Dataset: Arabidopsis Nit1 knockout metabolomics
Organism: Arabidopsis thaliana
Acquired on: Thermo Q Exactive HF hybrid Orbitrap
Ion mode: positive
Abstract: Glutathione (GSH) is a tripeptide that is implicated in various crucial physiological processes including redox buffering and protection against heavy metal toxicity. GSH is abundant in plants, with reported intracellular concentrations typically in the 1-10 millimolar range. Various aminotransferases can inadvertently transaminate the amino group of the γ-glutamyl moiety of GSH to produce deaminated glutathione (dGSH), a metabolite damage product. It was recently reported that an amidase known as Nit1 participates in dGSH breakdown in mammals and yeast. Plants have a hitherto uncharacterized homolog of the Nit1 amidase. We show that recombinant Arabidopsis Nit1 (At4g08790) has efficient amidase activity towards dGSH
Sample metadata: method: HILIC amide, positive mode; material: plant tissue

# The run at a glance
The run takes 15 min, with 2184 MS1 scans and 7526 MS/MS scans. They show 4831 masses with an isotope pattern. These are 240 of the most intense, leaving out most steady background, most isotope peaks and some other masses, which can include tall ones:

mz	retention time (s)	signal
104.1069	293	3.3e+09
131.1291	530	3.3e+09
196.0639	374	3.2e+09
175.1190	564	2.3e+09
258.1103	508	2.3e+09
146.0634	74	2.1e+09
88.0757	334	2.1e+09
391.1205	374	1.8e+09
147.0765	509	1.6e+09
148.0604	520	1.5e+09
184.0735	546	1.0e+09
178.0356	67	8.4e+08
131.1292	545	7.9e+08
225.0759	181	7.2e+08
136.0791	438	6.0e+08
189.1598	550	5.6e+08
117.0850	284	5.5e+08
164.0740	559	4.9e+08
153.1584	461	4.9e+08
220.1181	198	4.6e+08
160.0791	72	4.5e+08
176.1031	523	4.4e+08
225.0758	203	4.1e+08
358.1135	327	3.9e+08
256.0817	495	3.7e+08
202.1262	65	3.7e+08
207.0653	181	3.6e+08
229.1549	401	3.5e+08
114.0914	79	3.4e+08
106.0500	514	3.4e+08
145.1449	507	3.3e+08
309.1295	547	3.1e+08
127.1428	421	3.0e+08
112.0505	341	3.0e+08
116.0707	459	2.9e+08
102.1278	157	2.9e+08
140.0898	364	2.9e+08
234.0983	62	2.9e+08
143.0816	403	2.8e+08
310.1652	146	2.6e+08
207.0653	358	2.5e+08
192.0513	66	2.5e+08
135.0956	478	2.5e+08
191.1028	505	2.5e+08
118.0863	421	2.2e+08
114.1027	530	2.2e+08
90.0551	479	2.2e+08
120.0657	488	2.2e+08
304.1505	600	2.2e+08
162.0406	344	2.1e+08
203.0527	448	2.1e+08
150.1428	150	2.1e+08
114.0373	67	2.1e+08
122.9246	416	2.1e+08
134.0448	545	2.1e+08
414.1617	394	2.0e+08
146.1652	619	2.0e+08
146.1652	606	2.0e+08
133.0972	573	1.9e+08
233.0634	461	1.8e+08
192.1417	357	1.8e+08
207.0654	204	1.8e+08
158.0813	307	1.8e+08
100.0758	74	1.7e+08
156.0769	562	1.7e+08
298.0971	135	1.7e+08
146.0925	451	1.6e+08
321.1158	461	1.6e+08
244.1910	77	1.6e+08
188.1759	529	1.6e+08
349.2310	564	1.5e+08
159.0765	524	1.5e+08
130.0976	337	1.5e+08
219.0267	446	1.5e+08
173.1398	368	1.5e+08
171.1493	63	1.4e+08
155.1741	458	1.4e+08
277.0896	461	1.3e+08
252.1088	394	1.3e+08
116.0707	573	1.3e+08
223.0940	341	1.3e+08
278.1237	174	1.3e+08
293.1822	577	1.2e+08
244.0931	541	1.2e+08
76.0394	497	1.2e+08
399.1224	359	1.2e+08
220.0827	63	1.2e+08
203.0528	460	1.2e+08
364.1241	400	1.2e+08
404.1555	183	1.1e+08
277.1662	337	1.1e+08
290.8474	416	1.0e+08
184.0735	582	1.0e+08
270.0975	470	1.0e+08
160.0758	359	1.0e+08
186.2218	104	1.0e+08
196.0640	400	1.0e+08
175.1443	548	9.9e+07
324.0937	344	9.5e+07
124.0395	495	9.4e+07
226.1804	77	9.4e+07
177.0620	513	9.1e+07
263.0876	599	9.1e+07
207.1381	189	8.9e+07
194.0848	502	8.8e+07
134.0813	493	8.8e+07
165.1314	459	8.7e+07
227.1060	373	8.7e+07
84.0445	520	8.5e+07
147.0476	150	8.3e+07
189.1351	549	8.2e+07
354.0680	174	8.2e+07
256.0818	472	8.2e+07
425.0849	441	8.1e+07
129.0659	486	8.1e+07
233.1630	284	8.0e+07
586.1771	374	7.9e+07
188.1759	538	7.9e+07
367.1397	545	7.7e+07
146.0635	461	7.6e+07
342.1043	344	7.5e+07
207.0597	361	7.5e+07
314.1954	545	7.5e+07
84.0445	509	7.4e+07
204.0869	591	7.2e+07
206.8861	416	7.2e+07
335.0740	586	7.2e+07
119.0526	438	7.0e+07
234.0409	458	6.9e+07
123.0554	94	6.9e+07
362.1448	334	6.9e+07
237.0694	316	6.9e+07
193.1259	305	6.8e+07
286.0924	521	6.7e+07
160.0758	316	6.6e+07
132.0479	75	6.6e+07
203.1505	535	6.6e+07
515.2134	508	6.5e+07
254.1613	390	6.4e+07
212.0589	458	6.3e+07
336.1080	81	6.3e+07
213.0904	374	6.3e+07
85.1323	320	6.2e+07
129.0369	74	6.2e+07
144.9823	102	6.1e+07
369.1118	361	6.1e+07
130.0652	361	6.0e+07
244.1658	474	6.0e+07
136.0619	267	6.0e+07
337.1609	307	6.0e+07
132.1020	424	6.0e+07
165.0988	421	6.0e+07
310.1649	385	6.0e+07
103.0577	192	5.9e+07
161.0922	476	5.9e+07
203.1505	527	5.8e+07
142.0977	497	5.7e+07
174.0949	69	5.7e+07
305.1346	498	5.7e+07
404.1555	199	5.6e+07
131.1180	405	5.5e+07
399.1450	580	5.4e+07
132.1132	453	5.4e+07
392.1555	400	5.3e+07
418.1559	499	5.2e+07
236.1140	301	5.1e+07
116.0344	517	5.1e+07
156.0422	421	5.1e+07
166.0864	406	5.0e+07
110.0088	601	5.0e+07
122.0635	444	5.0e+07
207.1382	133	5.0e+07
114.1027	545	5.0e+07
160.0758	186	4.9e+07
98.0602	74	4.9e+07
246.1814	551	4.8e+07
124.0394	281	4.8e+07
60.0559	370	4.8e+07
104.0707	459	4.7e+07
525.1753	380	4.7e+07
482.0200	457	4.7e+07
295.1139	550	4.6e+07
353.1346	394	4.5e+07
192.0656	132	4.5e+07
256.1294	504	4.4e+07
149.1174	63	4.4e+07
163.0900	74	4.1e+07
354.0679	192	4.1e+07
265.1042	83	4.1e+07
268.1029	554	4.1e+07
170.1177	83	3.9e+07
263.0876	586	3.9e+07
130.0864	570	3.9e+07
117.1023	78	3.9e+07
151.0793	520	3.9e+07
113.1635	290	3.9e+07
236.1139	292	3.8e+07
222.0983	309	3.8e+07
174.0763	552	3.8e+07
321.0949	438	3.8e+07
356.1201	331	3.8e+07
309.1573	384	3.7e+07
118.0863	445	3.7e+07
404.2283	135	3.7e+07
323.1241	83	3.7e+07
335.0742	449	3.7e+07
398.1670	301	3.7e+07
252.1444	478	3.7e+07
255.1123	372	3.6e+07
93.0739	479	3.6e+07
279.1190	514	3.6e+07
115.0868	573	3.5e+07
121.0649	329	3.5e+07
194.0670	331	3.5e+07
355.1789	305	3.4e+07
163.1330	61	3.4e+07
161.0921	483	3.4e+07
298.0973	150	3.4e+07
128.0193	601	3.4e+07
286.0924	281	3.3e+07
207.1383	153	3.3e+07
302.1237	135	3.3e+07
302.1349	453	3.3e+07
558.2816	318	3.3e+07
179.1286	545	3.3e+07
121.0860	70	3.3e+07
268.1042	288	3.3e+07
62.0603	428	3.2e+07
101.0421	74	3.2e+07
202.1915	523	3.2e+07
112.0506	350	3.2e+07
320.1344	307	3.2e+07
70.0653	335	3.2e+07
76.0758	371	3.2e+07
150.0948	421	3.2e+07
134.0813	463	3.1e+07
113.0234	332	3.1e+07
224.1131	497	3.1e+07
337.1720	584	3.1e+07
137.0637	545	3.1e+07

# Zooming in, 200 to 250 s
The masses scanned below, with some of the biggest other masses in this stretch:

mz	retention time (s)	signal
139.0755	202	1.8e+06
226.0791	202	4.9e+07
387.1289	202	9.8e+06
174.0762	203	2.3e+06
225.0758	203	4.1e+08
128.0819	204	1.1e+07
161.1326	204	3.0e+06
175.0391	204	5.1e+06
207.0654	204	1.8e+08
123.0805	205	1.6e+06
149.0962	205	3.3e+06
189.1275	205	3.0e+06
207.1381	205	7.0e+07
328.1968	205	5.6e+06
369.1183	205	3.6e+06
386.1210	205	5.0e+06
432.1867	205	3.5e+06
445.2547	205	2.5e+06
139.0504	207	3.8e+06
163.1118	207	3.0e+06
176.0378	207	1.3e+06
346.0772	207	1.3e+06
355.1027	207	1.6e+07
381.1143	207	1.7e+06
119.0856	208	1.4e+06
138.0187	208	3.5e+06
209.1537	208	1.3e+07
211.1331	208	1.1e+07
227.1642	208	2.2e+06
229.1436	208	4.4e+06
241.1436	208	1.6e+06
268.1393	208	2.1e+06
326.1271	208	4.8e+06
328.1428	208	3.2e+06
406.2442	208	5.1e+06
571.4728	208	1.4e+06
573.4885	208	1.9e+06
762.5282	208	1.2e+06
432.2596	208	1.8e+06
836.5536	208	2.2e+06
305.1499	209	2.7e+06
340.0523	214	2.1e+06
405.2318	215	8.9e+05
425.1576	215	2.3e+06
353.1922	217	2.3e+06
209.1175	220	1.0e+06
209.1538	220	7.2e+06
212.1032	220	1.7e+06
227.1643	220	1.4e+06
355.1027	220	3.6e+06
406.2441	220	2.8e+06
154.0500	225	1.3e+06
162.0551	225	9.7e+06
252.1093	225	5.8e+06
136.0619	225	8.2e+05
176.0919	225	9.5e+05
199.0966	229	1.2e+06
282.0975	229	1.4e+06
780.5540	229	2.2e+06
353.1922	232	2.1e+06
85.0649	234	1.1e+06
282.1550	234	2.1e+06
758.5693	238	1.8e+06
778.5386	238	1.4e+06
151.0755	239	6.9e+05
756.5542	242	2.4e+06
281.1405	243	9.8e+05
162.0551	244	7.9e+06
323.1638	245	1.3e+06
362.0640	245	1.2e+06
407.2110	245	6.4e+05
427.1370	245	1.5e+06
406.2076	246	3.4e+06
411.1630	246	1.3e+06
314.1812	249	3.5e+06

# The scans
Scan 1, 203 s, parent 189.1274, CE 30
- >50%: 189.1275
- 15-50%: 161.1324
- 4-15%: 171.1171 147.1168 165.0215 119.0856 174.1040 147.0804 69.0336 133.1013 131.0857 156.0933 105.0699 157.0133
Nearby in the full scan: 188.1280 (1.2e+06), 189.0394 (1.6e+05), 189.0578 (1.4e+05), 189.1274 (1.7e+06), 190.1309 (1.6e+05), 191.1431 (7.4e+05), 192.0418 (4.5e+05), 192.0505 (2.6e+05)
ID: Composition C13H17O+; not identified further. Possibly formed in the source.
Assigned peaks:
  189.1275 C13H17O+ (precursor)
  174.1040 C12H14O+•
  171.1171 C13H15+
  161.1324 C12H17+
  156.0933 C12H12+•
  147.1168 C11H15+
  147.0804 C10H11O+
  133.1013 C10H13+
  131.0857 C10H11+
  119.0856 C9H11+
  105.0699 C8H9+
  69.0336 C4H5O+

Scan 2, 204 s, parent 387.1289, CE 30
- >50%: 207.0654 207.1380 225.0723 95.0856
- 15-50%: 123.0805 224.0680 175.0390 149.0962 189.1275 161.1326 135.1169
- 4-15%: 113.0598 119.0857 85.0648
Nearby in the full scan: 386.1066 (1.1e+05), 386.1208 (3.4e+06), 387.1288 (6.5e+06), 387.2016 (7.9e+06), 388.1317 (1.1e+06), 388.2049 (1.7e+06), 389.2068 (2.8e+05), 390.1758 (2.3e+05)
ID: [M+H]+ of C17H22O10; a weak lead is Sinapoylhexoside, COc1cc(C=CC(=O)OC2OC(CO)C(O)C(O)C2O)cc(OC)c1O or something close to it. The spectrum may be mixed.
Assigned peaks:
  224.0680 C11H12O5+•
  207.1380 C13H19O2+
  207.0654 C11H11O4+
  189.1275 C13H17O+
  175.0390 C10H7O3+
  161.1326 C12H17+
  149.0962 C10H13O+
  135.1169 C10H15+
  123.0805 C8H11O+
  119.0857 C9H11+
  113.0598 C6H9O2+
  95.0856 C7H11+
  85.0648 C5H9O+

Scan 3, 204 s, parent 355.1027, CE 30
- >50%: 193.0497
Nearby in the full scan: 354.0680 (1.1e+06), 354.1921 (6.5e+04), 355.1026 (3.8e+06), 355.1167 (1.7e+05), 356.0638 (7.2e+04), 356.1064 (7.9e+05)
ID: Composition C16H19O9+; not identified further. Class: Coumarins and derivatives.
Assigned peaks:
  193.0497 C10H9O4+

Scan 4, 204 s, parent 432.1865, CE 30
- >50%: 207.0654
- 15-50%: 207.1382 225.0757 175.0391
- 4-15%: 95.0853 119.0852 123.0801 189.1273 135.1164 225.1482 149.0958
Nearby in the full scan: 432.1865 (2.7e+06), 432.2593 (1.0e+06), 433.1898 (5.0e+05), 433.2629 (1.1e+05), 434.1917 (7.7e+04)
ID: C19H30NO10+; most likely C19H26O10 as [M+NH4]+. No structure assigned.
Assigned peaks:
  225.1482 C13H21O3+
  225.0757 C11H13O5+
  207.1382 C13H19O2+
  207.0654 C11H11O4+
  189.1273 C13H17O+
  175.0391 C10H7O3+
  149.0958 C10H13O+
  135.1164 C10H15+
  123.0801 C8H11O+
  119.0852 C9H11+
  95.0853 C7H11+
Possible structures for C19H26O10 [M+NH4]+ (probability):
  CCOC1OC(COC(=O)C=Cc2cc(OC)c(O)c(OC)c2)C(O)C(O)C1O (in silico), p=0.14
  CCOC1OC(CO)C(O)C(O)C1OC(=O)C=Cc1cc(OC)c(O)c(OC)c1, p=0.05
  other, p=0.81

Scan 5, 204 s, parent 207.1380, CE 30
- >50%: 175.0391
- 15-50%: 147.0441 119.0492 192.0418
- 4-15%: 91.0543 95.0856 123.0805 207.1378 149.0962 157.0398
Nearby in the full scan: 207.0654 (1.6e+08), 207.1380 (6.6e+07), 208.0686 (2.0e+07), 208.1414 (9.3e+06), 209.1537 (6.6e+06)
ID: Ion formula probably C13H19O2+. Possibly formed in the source. Much of the strong signal is not assigned to this ion. The spectrum may be mixed.

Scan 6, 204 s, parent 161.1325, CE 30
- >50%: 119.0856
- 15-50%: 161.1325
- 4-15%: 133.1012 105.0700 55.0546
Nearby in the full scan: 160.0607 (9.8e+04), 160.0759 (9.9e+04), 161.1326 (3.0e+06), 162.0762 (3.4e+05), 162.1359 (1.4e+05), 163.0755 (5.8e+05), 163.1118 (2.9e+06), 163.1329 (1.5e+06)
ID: Composition C12H17+; not identified further.
Assigned peaks:
  161.1325 C12H17+ (precursor)
  133.1012 C10H13+
  119.0856 C9H11+
  105.0700 C8H9+
  55.0546 C4H7+

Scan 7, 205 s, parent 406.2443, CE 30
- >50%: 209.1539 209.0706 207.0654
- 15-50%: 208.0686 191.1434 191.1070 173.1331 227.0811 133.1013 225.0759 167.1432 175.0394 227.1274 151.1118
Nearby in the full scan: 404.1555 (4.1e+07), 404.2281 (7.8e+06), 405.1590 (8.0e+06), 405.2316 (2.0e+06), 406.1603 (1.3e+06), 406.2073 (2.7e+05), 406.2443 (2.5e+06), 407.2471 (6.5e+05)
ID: C19H36NO8+; most likely C19H32O8 as [M+NH4]+. No structure assigned.
Assigned peaks:
  227.1274 C12H19O4+
  209.1539 C13H21O2+
  207.0654 C11H11O4+
  191.1434 C13H19O+
  191.1070 C12H15O2+
  175.0394 C10H7O3+
  173.1331 C13H17+
  167.1432 C11H19O+
  151.1118 C10H15O+
  133.1013 C10H13+

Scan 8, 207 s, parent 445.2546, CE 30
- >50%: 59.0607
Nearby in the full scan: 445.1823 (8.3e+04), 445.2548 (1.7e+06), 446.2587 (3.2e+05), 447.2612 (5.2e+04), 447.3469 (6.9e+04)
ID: Ion formula probably C21H37N2O8+. This ion alone may not settle the call.
Assigned peaks:
  59.0607 C2H7N2+

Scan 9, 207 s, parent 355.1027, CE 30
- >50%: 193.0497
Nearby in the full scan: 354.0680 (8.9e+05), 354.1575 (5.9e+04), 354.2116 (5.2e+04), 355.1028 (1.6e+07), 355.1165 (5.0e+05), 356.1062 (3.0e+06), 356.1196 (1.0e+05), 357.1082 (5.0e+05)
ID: C16H19O9+; most likely C16H18O9 as [M+H]+. No structure assigned. Class: Coumarins and derivatives.
Assigned peaks:
  193.0497 C10H9O4+

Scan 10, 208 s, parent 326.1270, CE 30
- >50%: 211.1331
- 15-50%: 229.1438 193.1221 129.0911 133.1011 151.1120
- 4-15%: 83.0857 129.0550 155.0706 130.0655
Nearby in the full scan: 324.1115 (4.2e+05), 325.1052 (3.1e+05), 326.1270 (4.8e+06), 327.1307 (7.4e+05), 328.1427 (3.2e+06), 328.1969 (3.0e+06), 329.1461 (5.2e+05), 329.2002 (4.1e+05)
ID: C12H24NO7S+; most likely C12H20O7S as [M+NH4]+. No structure assigned. Much of the strong signal is not assigned to this ion.

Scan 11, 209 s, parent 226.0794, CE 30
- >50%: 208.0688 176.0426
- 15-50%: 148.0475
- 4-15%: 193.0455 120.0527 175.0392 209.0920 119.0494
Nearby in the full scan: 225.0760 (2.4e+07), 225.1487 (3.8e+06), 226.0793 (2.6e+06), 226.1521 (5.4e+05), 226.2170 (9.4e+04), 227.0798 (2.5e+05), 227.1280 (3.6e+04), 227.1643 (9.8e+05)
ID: Composition C11H13O5+; not identified further. The selected precursor is its M+1 isotope peak.

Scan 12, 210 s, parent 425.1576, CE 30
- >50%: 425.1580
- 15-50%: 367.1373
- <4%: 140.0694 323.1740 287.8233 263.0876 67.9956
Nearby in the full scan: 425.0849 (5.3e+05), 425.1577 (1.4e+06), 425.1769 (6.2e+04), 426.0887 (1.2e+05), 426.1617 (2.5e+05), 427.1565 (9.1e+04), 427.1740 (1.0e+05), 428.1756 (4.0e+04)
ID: Composition C19H30KO8+; not identified further. This ion alone may not settle the call.

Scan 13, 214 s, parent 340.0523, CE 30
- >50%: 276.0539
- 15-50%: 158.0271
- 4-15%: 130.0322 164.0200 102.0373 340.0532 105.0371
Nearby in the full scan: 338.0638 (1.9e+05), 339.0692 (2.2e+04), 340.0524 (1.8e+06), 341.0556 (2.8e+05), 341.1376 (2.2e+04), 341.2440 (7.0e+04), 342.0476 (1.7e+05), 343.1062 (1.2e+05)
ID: Formula candidates: C11H18NO7S2+ 0.67. If right, neutral C11H17NO7S2, [M+H]+. Assuming C11H18NO7S2+: assigned ions: 276.0539 C10H14NO6S+, 158.0271 C6H8NO2S+, 130.0322 C5H8NOS+, 105.0371 C4H9OS+, 102.0373 C4H8NS+. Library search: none.

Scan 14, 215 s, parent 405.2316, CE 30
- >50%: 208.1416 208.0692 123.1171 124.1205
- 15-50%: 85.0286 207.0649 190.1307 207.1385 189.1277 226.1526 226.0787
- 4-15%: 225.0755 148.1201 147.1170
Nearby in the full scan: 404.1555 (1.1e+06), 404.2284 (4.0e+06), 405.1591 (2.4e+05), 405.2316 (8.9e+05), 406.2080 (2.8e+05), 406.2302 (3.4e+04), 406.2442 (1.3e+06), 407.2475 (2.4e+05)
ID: Composition C19H34NO8+; not identified further. The selected precursor is its M+1 isotope peak.

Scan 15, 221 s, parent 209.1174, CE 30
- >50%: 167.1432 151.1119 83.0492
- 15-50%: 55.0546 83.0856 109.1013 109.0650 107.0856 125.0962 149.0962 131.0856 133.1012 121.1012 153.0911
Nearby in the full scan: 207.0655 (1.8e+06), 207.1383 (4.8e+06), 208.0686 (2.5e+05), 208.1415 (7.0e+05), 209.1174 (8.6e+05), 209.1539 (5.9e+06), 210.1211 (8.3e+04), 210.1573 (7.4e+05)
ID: Composition C12H17O3+; not identified further. The spectrum may be mixed.
Assigned peaks:
  153.0911 C9H13O2+
  151.1119 C10H15O+
  149.0962 C10H13O+
  133.1012 C10H13+
  131.0856 C10H11+
  125.0962 C8H13O+
  121.1012 C9H13+
  109.1013 C8H13+
  109.0650 C7H9O+
  107.0856 C8H11+
  83.0856 C6H11+
  83.0492 C5H7O+
  55.0546 C4H7+

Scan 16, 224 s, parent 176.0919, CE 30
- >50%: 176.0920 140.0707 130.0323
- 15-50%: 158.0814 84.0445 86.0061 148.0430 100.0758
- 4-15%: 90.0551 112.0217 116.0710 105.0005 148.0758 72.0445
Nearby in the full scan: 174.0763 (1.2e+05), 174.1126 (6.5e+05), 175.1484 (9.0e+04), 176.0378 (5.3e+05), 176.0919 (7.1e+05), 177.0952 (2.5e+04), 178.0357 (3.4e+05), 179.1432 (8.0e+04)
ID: C7H14NO4+; most likely C7H13NO4 as [M+H]+. No structure assigned.
Assigned peaks:
  176.0920 C7H14NO4+ (precursor)
  158.0814 C7H12NO3+
  140.0707 C7H10NO2+
  116.0710 C5H10NO2+
  100.0758 C5H10NO+
  90.0551 C3H8NO2+
  84.0445 C4H6NO+
  72.0445 C3H6NO+

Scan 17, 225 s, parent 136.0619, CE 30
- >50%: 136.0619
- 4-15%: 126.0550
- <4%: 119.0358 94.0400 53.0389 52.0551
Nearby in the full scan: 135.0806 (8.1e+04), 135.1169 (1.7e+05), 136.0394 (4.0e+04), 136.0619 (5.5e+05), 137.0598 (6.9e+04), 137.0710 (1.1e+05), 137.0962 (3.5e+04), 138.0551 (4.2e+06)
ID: Composition C5H6N5+; not identified further.

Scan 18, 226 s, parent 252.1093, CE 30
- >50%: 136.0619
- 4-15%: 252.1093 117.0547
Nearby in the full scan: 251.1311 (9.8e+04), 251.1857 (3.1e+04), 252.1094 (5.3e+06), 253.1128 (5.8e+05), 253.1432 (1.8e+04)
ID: [M+H]+ of C10H13N5O3; best candidate, uncertain: Deoxyadenosine, Nc1ncnc2c1ncn2C1CC(O)C(CO)O1.
Assigned peaks:
  252.1093 C10H14N5O3+ (precursor)
  136.0619 C5H6N5+
  117.0547 C5H9O3+
Possible structures for C10H13N5O3 [M+H]+ (probability):
  Deoxyadenosine, Nc1ncnc2c1ncn2C1CC(O)C(CO)O1, p=0.56
  5'-deoxyadenosine, CC1OC(n2cnc3c(N)ncnc32)C(O)C1O, p=0.05
  other, p=0.39

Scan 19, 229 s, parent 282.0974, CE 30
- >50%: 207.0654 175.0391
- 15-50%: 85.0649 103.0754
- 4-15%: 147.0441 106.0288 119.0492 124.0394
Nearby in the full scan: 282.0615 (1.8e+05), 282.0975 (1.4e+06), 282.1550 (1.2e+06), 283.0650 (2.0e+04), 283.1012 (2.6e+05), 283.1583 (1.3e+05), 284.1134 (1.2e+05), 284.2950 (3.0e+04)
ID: [M+H]+ of C13H15NO6; a weak lead is COc1cc(C=CC(=O)NCC(=O)O)cc(OC)c1O or something close to it.
Assigned peaks:
  207.0654 C11H11O4+
  175.0391 C10H7O3+
  147.0441 C9H7O2+
  124.0394 C6H6NO2+
  119.0492 C8H7O+
  106.0288 C6H4NO+
  103.0754 C5H11O2+
  85.0649 C5H9O+
Possible structures for C13H15NO6 [M+H]+ (probability):
  COc1cc(C=CC(=O)NCC(=O)O)cc(OC)c1O, p=0.41
  COc1cc(C=CC(=O)O)cc(OC)c1OC(=O)CN (in silico), p=0.07
  other, p=0.52

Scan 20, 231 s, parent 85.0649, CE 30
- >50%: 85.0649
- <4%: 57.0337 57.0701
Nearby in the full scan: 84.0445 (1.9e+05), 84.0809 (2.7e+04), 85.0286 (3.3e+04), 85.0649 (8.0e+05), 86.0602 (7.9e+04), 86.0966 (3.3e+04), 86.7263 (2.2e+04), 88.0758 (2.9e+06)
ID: Composition C5H9O+; not identified further. This scan alone may not settle the call.
Assigned peaks:
  85.0649 C5H9O+ (precursor)
  57.0701 C4H9+
  57.0337 C3H5O+

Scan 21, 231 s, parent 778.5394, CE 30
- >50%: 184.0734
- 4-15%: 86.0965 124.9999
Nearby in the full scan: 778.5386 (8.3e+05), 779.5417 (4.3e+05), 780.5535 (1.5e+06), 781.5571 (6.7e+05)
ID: Ion formula probably C42H78NNaO8P+. This ion alone may not settle the call.
Assigned peaks:
  86.0965 C5H12N+

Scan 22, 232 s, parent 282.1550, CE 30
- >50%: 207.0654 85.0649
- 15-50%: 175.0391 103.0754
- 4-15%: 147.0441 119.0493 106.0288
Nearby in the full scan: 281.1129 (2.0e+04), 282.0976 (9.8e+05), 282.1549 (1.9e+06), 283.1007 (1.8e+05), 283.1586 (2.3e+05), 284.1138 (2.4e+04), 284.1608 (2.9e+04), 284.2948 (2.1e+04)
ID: C11H24NO7+; most likely C11H20O7 as [M+NH4]+. No structure assigned. Much of the strong signal is not assigned to this ion.

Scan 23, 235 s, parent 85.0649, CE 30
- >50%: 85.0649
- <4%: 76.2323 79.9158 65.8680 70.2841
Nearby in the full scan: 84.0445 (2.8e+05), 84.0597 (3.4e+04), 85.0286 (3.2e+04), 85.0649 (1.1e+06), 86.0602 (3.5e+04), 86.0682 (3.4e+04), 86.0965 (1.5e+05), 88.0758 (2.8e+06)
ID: Ion formula probably C5H9O+. This scan alone may not settle the call.

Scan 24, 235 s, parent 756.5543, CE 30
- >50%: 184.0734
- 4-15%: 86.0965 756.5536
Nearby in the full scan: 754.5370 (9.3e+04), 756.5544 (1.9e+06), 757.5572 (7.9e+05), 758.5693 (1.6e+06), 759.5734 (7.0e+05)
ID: C42H79NO8P+; most likely C42H78NO8P as [M+H]+. No structure assigned. Class: Glycerophospholipids.
Assigned peaks:
  756.5536 C42H79NO8P+ (precursor)
  184.0734 C5H15NO4P+
  86.0965 C5H12N+

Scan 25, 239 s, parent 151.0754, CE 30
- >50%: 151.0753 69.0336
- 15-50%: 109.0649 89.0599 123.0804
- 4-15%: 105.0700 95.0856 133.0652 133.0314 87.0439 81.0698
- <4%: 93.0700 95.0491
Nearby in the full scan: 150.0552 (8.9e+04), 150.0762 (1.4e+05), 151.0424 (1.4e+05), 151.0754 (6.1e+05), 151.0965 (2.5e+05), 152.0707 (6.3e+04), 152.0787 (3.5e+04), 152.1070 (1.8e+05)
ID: Composition C9H11O2+; not identified further. This scan alone may not settle the call.
Assigned peaks:
  151.0753 C9H11O2+ (precursor)
  133.0652 C9H9O+
  123.0804 C8H11O+
  109.0649 C7H9O+
  105.0700 C8H9+
  95.0856 C7H11+
  95.0491 C6H7O+
  93.0700 C7H9+
  87.0439 C4H7O2+
  81.0698 C6H9+
  69.0336 C4H5O+

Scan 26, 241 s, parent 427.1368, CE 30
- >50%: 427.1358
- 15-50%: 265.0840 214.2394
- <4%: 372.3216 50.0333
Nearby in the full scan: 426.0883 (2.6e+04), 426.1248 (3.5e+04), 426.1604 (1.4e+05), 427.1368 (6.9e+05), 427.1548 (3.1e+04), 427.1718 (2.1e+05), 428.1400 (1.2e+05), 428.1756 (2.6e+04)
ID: Composition C21H24NaO8+; not identified further. This scan alone may not settle the call.

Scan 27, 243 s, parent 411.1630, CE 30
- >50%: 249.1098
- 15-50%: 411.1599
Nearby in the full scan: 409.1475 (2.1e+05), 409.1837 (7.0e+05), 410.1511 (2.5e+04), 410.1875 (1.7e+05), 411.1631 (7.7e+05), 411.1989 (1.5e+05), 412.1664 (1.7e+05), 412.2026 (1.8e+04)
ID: Ion formula probably C18H28NaO9+.
Assigned peaks:
  411.1599 C18H28NaO9+ (precursor)
  249.1098 C12H18NaO4+

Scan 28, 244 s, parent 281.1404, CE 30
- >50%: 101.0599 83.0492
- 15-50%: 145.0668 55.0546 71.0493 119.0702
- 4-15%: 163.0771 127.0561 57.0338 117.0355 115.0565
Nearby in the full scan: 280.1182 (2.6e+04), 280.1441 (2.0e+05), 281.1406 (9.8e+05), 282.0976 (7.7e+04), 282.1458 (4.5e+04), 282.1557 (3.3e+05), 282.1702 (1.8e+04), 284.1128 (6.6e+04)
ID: By mass alone: 119.0702 C5H11O3+, 101.0599 C5H9O2+, 83.0492 C5H7O+, 71.0493 C4H7O+, 57.0338 C3H5O+, 55.0546 C4H7+. No formula scored well. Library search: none.

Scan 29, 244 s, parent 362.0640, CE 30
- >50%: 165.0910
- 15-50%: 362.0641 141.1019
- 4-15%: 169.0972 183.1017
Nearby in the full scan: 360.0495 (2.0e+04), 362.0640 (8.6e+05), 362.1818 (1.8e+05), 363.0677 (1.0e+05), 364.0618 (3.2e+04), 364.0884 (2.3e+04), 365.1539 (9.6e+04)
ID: By mass alone: 141.1019 C7H13N2O+. Formula candidates: C16H16N3O3S2+ 0.11. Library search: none.

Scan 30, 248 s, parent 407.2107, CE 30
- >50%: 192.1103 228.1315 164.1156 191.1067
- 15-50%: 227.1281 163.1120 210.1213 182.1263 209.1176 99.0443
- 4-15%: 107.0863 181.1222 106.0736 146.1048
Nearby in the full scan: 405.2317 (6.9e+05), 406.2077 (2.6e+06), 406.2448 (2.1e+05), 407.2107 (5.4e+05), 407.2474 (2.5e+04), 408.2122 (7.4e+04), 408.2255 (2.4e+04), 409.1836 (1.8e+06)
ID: Composition C18H32NO9+; not identified further. The selected precursor is its M+1 isotope peak.

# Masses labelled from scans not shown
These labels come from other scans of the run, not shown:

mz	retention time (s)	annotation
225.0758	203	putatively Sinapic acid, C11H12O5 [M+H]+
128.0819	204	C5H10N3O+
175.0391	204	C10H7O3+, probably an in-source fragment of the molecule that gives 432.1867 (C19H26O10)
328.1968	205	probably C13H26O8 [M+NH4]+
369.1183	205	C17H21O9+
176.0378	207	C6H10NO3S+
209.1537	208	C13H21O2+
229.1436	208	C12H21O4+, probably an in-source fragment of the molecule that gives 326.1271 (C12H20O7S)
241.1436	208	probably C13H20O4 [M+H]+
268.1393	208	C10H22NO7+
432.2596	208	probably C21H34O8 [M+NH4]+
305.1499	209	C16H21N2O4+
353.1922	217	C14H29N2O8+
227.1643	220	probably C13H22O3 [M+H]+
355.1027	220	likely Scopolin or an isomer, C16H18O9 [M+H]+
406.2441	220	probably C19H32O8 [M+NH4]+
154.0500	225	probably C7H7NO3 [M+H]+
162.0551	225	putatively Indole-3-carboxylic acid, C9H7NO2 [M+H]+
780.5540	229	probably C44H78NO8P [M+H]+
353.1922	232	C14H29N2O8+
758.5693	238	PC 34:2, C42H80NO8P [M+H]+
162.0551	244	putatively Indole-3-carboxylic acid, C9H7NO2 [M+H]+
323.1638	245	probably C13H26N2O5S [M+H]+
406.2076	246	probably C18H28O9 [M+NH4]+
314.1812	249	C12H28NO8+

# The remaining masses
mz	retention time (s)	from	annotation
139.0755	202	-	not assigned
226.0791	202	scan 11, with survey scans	probably an isotope peak of 225.0758
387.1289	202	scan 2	tentatively Sinapoylhexoside or an isomer, C17H22O10 [M+H]+ (the spectrum may be mixed)
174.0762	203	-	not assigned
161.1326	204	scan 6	C12H17+
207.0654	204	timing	probably [M+H-H2O]+ of the molecule that gives 225.0758 (putatively Sinapic acid)
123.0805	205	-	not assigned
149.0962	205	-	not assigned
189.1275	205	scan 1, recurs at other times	C13H17O+ (perhaps background, or a peak's tail)
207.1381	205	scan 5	tentatively C13H19O2+ (the spectrum may be mixed)
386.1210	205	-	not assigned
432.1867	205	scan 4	probably C19H26O10 [M+NH4]+
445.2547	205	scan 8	tentatively C21H37N2O8+
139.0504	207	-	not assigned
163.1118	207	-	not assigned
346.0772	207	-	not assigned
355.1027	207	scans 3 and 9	probably C16H18O9 [M+H]+
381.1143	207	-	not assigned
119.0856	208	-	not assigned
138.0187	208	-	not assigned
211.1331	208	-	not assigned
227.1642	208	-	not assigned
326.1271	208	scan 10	probably C12H20O7S [M+NH4]+ (the spectrum may be mixed)
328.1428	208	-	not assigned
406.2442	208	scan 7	probably C19H32O8 [M+NH4]+
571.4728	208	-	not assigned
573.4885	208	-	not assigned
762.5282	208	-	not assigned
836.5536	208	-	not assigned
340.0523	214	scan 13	not assigned
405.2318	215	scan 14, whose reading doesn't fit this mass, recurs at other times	not assigned (perhaps background, or a peak's tail)
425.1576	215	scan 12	probably C19H30KO8+
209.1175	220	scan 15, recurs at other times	C12H17O3+ (the spectrum may be mixed) (perhaps background, or a peak's tail)
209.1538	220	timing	probably [M+H-H2O]+ of the molecule that gives 227.1643 (C13H22O3)
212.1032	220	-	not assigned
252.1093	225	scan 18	tentatively Deoxyadenosine, C10H13N5O3 [M+H]+
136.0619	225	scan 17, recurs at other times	probably C5H6N5+ (perhaps background, or a peak's tail)
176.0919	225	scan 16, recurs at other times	probably C7H13NO4 [M+H]+ (perhaps background, or a peak's tail)
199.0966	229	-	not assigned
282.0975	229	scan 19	tentatively COc1cc(C=CC(=O)NCC(=O)O)cc(OC)c1O or an isomer, C13H15NO6 [M+H]+
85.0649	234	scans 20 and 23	probably C5H9O+
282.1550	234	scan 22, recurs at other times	probably C11H20O7 [M+NH4]+ (the spectrum may be mixed) (perhaps background, or a peak's tail)
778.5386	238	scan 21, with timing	probably [M+Na]+ of the molecule that gives 756.5542 (C42H78NO8P)
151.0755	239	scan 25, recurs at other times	probably C9H11O2+ (perhaps background, or a peak's tail)
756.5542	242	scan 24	probably C42H78NO8P [M+H]+
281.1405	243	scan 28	not assigned
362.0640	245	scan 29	not assigned
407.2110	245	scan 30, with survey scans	probably an isotope peak of 406.2076
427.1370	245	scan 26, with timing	probably C21H24NaO8+, though it may just be [M+K]+ of the molecule that gives 406.2076 (C18H28O9)
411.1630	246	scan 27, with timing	probably [M+Na]+ of the molecule that gives 406.2076 (C18H28O9)

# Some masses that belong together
- At 203 s, 2 masses probably come from one molecule, putatively Sinapic acid (C11H12O5): 225.0758 [M+H]+ and 207.0654 [M+H-H2O]+.
- At 205 s, 2 masses probably come from one molecule, C19H26O10: 432.1867 [M+NH4]+ and 175.0391 fragment.
- At 208 s, 2 masses probably come from one molecule, C12H20O7S: 326.1271 [M+NH4]+ and 229.1436 fragment.
- At 220 s, 2 masses probably come from one molecule, C13H22O3: 227.1643 [M+H]+ and 209.1538 [M+H-H2O]+.
- At 242 s, 2 masses probably come from one molecule, C42H78NO8P: 756.5542 [M+H]+ and 778.5386 [M+Na]+.
- At 246 s, 2 masses probably come from one molecule, C18H28O9: 406.2076 [M+NH4]+ and 411.1630 [M+Na]+.